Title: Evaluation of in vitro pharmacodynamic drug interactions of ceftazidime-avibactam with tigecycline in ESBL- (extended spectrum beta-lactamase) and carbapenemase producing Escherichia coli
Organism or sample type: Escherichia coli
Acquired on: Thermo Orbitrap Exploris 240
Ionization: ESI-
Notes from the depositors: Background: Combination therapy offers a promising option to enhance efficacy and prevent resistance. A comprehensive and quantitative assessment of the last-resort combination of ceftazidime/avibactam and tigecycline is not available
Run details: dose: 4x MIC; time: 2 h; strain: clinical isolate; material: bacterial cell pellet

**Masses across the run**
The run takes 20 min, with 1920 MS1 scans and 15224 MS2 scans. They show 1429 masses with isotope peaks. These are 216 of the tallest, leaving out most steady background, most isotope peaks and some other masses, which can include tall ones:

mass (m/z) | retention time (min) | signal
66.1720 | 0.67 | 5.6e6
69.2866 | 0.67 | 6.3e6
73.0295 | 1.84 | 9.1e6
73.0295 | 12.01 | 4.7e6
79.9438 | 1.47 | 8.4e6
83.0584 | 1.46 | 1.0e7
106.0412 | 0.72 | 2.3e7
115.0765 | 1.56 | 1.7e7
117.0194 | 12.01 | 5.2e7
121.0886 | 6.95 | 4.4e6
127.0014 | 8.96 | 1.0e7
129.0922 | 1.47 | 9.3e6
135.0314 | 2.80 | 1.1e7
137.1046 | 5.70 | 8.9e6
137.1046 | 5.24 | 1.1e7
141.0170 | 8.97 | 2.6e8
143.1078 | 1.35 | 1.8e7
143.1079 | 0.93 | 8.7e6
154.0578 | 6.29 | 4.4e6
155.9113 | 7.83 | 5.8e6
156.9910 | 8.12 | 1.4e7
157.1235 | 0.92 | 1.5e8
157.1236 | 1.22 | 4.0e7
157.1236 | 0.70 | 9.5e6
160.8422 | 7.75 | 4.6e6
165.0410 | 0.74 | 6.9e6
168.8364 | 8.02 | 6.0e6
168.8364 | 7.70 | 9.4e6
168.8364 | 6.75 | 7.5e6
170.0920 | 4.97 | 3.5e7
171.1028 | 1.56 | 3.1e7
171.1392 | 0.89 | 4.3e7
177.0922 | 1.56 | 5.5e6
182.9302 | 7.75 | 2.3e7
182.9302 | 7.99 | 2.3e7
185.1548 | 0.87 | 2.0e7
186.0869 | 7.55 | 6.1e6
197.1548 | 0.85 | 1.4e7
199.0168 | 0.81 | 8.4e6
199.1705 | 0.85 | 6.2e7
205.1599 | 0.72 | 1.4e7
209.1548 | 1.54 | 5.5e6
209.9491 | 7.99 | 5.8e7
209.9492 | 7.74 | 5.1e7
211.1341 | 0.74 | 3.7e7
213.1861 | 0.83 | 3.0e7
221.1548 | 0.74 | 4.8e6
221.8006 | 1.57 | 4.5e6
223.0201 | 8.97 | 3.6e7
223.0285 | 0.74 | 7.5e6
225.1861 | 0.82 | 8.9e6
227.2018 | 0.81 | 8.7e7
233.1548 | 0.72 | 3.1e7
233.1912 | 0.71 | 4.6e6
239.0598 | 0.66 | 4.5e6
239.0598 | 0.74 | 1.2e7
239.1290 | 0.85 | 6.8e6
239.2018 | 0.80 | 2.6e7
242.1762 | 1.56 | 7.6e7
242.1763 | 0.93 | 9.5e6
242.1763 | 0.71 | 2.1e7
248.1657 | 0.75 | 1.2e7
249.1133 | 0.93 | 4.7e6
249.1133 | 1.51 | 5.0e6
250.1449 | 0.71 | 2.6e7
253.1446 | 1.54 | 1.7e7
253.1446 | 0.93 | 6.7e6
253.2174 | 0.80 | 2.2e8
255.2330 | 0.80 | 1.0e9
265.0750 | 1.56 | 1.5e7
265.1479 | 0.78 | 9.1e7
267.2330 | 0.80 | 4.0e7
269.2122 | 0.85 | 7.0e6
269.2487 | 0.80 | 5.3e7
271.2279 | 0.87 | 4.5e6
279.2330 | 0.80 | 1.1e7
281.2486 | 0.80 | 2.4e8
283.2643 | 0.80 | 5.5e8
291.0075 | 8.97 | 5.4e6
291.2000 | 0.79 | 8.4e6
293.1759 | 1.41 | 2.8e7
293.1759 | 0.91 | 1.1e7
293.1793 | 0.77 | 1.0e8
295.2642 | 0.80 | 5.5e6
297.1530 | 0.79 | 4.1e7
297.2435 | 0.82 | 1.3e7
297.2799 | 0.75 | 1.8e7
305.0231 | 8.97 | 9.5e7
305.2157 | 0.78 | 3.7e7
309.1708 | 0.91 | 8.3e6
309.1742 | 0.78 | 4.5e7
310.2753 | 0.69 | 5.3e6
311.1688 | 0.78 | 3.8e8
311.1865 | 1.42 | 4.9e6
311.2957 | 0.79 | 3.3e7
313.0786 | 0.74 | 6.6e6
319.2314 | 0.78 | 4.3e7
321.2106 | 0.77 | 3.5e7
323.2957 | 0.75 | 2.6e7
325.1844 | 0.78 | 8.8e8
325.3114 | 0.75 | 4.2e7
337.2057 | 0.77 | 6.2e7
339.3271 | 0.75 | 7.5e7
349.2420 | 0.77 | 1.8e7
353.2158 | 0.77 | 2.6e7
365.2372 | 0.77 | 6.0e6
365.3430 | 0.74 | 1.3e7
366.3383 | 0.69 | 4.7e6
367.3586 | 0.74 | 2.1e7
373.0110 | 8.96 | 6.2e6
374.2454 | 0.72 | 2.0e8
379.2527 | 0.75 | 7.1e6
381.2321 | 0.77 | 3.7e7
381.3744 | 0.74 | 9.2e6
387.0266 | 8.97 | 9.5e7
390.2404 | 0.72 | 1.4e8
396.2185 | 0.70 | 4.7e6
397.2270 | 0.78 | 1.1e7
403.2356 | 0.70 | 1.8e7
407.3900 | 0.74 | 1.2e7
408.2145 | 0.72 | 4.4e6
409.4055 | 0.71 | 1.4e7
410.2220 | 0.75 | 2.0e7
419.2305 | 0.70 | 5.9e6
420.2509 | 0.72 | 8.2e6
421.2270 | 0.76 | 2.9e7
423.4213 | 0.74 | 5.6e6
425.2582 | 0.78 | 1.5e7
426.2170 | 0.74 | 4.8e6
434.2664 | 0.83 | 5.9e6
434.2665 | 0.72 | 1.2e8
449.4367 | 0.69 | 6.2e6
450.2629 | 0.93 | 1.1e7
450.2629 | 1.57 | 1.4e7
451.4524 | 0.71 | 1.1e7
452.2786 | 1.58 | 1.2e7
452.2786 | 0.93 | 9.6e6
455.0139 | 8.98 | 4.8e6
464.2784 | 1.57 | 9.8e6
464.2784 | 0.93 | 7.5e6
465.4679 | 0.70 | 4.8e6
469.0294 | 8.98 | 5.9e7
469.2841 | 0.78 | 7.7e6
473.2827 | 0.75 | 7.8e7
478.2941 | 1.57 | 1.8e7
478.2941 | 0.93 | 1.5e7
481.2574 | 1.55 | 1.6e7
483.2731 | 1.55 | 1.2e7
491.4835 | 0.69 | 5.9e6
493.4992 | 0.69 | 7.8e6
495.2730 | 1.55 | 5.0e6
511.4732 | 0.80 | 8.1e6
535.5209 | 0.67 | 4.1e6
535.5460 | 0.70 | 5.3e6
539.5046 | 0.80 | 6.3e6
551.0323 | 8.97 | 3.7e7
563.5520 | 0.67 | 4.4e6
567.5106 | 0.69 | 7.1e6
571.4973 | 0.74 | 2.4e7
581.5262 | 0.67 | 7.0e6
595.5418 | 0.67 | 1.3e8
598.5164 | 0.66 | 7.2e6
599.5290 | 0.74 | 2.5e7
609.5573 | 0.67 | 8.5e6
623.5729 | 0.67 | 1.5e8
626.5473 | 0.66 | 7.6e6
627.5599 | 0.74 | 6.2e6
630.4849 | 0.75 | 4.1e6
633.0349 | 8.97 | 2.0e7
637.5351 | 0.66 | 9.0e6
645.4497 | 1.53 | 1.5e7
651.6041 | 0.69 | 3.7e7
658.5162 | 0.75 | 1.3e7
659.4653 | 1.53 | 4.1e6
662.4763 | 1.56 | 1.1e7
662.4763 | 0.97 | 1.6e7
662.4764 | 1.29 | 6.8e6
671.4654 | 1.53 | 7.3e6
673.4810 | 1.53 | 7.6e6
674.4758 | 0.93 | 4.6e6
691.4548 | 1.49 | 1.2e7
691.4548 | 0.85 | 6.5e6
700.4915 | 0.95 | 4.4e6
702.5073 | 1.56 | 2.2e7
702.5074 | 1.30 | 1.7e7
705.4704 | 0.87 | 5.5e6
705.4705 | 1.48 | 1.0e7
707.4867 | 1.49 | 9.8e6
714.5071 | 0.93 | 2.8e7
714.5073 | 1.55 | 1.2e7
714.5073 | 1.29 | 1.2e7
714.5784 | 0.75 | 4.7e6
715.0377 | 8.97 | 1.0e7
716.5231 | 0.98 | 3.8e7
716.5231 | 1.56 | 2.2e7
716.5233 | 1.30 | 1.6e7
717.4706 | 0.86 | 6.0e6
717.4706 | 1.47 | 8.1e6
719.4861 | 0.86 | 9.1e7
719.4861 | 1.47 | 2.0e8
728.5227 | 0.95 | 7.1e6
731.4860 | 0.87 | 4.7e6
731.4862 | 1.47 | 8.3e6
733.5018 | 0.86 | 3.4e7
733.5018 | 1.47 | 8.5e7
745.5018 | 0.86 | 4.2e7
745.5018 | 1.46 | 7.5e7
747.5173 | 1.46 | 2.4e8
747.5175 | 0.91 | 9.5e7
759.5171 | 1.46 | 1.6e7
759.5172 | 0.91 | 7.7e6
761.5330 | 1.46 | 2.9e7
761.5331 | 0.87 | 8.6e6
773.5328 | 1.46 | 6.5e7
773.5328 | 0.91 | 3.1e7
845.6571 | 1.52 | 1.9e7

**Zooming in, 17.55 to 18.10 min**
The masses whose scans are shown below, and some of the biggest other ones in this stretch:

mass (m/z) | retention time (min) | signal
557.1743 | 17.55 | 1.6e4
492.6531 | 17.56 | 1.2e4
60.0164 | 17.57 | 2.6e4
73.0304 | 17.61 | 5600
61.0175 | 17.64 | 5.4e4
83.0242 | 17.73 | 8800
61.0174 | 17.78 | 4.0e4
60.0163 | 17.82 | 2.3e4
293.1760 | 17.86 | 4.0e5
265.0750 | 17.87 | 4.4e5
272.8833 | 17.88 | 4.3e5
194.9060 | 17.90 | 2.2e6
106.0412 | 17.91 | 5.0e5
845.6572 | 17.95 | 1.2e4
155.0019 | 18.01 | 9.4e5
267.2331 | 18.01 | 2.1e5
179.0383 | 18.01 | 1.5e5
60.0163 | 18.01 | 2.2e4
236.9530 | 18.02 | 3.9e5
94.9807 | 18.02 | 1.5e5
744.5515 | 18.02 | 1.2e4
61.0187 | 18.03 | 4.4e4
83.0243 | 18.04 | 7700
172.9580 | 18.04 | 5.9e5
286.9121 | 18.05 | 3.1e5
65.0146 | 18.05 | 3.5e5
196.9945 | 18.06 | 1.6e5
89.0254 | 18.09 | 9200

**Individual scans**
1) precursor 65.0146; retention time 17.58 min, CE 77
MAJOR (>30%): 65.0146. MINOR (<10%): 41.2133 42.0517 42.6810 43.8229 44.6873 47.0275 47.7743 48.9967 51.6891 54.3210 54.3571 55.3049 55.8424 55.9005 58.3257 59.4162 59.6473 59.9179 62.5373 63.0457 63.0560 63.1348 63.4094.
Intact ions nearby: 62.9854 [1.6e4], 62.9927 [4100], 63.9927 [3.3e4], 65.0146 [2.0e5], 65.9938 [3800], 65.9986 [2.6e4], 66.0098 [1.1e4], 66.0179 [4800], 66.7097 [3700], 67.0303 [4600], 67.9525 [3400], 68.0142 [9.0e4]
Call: C3HN2-; most likely C3H2N2 as [M-H]-. No structure assigned.

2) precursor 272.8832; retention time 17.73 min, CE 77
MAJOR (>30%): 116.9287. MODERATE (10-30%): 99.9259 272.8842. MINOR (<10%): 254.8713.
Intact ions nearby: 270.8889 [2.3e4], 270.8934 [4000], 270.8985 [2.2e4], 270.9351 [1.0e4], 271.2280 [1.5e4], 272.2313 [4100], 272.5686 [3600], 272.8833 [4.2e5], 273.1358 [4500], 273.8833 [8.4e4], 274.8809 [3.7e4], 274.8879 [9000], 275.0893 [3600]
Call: Likely inorganic or metal-containing ion. A better scan would help confirm this. Confidence 0.78.

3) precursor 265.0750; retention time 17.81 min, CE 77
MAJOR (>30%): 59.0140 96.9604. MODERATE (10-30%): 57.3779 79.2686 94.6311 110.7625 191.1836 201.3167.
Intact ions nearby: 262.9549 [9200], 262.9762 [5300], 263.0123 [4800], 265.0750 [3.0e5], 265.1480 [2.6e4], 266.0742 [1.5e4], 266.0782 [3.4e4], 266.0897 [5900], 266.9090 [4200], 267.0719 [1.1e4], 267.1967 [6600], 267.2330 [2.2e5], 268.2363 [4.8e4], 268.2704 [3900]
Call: C10H17O6S-; most likely C10H18O6S as [M-H]-. No structure assigned. Some main peaks are unassigned, so the spectrum may be mixed.

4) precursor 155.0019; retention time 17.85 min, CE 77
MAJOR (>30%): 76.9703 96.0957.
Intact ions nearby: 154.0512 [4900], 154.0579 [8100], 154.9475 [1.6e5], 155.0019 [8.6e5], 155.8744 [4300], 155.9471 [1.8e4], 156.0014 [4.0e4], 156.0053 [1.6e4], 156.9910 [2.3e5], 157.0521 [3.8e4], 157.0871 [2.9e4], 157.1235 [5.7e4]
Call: Best ion formula, uncertain: C3H7O5S-. A better scan would help confirm this. Confidence 0.89.
Peaks:
- m/z 76.9703 CHO2S- (loss of C2H6O3)
Possible structures for C3H8O5S [M-H]- (probability):
- methyl 2,2-dihydroxyethanesulfonate, COS(=O)(=O)CC(O)O (6%)
- 2-hydroxypropan-2-yl hydrogen sulfate, CC(C)(O)OS(=O)(=O)O (3%)
- LLQ, O=S(=O)(O)CC(O)CO (3%)
- none of these (88%)

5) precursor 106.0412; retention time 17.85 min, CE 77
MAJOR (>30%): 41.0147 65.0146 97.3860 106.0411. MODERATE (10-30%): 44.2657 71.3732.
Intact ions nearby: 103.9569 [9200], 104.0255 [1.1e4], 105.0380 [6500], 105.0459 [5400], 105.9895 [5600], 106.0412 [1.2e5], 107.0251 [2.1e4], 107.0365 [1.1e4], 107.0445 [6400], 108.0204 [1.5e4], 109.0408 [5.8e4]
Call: C5H4N3-; most likely C5H5N3 as [M-H]-. No structure assigned. Confidence 0.99.
Peaks:
- m/z 65.0146 C3HN2- (loss of C2H3N)
- m/z 106.0411 C5H4N3- precursor

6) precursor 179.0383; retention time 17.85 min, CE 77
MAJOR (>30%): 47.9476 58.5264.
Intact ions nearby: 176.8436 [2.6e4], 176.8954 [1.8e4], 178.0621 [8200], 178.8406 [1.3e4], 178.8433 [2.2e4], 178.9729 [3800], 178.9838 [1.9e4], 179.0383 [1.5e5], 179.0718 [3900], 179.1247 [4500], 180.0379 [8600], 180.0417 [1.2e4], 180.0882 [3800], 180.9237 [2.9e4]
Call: Best ion formula, uncertain: C6H11O4S-. This ion alone may not settle the call. Some main peaks are unassigned, so the spectrum may be mixed.

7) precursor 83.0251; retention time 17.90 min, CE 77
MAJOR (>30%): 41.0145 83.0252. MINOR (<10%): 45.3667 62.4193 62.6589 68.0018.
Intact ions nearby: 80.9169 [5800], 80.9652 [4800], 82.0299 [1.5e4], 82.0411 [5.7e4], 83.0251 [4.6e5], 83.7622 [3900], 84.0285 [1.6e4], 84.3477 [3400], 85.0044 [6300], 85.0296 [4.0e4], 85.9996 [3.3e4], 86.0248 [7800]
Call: C3H3N2O-; most likely C3H4N2O as [M-H]-. No structure assigned. Confidence 0.99.
Peaks:
- m/z 68.0018 C2N2O-•
- m/z 83.0252 C3H3N2O- precursor
Possible structures for C3H4N2O [M-H]- (probability):
- N-cyanoacetamide, CC(=O)NC#N (39%)
- none of these (61%)

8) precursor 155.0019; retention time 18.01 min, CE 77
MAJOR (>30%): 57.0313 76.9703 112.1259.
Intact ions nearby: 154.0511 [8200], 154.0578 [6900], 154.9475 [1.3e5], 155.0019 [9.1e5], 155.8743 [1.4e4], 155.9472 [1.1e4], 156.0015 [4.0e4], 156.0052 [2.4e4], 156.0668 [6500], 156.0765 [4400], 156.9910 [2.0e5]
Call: Best ion formula, uncertain: C3H7O5S-.

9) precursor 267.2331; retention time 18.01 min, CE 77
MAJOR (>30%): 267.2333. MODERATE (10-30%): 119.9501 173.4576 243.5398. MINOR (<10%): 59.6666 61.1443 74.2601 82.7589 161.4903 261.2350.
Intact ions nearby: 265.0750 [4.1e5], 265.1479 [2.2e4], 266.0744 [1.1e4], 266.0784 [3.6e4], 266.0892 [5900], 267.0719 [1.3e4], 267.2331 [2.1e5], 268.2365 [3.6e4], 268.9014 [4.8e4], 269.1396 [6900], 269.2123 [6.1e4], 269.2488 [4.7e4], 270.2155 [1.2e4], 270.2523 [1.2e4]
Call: Best ion formula, uncertain: C17H31O2-. A better scan would help confirm this.

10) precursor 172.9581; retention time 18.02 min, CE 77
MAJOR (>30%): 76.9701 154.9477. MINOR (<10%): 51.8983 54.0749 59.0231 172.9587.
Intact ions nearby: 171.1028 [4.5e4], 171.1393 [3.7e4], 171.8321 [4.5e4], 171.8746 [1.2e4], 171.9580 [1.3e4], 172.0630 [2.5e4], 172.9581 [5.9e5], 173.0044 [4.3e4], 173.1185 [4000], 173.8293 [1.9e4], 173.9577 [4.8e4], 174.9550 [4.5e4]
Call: Best ion formula, uncertain: C2H5O5S2-. Confidence 0.71.
Peaks:
- m/z 76.9701 CHO2S- (loss of CH4O3S)
- m/z 154.9477 C2H3O4S2- (loss of H2O)
- m/z 172.9587 C2H5O5S2- precursor

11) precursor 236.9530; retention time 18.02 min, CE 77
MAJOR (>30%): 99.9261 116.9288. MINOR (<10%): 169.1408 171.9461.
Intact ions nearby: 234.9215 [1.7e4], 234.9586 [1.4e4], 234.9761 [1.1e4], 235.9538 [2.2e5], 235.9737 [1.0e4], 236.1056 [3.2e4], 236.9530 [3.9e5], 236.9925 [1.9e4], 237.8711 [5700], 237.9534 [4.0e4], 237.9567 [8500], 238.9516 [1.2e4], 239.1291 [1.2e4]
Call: Likely inorganic or metal-containing ion. A better scan would help confirm this. Confidence 0.78.

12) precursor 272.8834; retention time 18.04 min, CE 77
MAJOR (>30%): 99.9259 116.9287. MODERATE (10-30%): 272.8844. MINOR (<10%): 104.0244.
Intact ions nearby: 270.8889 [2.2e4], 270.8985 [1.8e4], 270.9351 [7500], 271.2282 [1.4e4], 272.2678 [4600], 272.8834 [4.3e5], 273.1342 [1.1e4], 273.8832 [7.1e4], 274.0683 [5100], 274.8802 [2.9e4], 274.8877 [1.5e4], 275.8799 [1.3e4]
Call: Likely inorganic or metal-containing ion. A better scan would help confirm this. Confidence 0.78.

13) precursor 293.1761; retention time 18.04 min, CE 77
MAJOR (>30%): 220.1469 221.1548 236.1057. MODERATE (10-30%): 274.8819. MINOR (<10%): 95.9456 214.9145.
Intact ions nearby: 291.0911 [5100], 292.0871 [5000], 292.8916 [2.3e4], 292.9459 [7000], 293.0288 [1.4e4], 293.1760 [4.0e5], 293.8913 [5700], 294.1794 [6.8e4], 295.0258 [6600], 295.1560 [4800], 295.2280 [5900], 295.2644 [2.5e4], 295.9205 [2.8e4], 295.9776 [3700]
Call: Ranked ion formulas (unconfirmed): C17H25O4-, score 0.84.

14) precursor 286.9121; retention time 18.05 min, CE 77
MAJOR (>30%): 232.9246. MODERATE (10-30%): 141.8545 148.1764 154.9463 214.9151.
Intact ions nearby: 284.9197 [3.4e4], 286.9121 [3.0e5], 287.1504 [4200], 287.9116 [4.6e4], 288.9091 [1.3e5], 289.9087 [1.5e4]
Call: Likely inorganic or metal-containing ion. A better scan would help confirm this. Confidence 0.78.

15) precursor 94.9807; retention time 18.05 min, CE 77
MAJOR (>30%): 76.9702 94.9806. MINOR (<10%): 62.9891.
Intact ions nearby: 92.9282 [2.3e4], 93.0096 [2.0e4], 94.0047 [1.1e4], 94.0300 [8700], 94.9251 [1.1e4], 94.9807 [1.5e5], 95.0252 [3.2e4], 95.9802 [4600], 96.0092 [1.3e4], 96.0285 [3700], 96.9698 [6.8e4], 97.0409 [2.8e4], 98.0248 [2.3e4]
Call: Ion formula CH3O3S-; adduct and structure open. A better scan would help confirm this. Confidence 0.98.
Peaks:
- m/z 76.9702 CHO2S- (loss of H2O)
- m/z 94.9806 CH3O3S- precursor
Possible structures for CH4O3S [M-H]- (probability):
- Methanesulfonic acid, CS(=O)(=O)O (26%)
- C=S(=O)(O)O (6%)
- hydroxymethanesulfinic acid, O=S(O)CO (3%)
- none of these (65%)

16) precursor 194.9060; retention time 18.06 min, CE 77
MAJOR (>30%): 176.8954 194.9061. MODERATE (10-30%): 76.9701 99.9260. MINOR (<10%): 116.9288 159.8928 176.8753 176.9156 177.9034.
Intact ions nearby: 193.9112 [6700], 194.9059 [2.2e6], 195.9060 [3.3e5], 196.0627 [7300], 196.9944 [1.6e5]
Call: Likely inorganic or metal-containing ion. Confidence 0.80.

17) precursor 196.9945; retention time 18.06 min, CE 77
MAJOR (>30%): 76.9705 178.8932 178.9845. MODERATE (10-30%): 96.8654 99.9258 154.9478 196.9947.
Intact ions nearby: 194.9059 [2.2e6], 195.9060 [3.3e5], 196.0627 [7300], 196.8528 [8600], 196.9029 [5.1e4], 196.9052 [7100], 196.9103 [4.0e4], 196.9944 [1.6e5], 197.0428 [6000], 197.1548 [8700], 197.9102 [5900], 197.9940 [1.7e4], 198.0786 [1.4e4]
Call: Likely inorganic or metal-containing ion. Confidence 0.80.

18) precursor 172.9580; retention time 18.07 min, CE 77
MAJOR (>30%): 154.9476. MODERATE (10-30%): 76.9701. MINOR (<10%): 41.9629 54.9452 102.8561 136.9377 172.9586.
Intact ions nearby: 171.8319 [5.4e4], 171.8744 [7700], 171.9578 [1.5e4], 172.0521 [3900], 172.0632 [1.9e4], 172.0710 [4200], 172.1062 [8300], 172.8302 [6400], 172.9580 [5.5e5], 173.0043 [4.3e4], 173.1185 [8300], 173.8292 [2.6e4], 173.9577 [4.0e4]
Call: Best ion formula, uncertain: C2H5O5S2-. A better scan would help confirm this. Confidence 0.70.
Peaks:
- m/z 76.9701 CHO2S- (loss of CH4O3S)
- m/z 154.9476 C2H3O4S2- (loss of H2O)
- m/z 172.9586 C2H5O5S2- precursor

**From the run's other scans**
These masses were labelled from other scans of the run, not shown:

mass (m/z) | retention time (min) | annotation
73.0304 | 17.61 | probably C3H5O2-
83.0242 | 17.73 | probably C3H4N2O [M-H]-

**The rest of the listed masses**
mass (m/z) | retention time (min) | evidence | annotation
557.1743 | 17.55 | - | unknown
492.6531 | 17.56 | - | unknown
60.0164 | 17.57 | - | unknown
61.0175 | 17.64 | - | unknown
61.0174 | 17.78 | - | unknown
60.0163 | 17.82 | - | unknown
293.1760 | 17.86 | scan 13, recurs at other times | unknown (perhaps background, or a peak's tail)
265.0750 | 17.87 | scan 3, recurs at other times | probably C10H18O6S [M-H]- (the spectrum may be mixed) (perhaps background, or a peak's tail)
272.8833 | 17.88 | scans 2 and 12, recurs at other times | probably an inorganic or metal-containing ion (perhaps background, or a peak's tail)
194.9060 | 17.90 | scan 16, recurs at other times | probably an inorganic or metal-containing ion (perhaps background, or a peak's tail)
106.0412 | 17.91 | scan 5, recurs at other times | probably C5H5N3 [M-H]- (perhaps background, or a peak's tail)
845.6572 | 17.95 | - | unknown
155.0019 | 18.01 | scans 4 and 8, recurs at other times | tentatively C3H7O5S- (perhaps background, or a peak's tail)
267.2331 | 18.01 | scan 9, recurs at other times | tentatively C17H31O2- (perhaps background, or a peak's tail)
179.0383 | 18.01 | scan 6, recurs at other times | tentatively C6H11O4S- (the spectrum may be mixed) (perhaps background, or a peak's tail)
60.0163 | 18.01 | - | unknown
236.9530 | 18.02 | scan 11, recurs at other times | probably an inorganic or metal-containing ion (perhaps background, or a peak's tail)
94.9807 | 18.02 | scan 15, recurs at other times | probably CH3O3S- (perhaps background, or a peak's tail)
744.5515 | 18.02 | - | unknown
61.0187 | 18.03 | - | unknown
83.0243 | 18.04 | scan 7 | probably C3H4N2O [M-H]-
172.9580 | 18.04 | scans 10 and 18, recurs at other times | tentatively C2H5O5S2- (perhaps background, or a peak's tail)
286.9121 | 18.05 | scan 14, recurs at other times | probably an inorganic or metal-containing ion (perhaps background, or a peak's tail)
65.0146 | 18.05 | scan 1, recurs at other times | probably C3H2N2 [M-H]- (perhaps background, or a peak's tail)
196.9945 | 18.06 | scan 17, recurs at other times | probably an inorganic or metal-containing ion (perhaps background, or a peak's tail)
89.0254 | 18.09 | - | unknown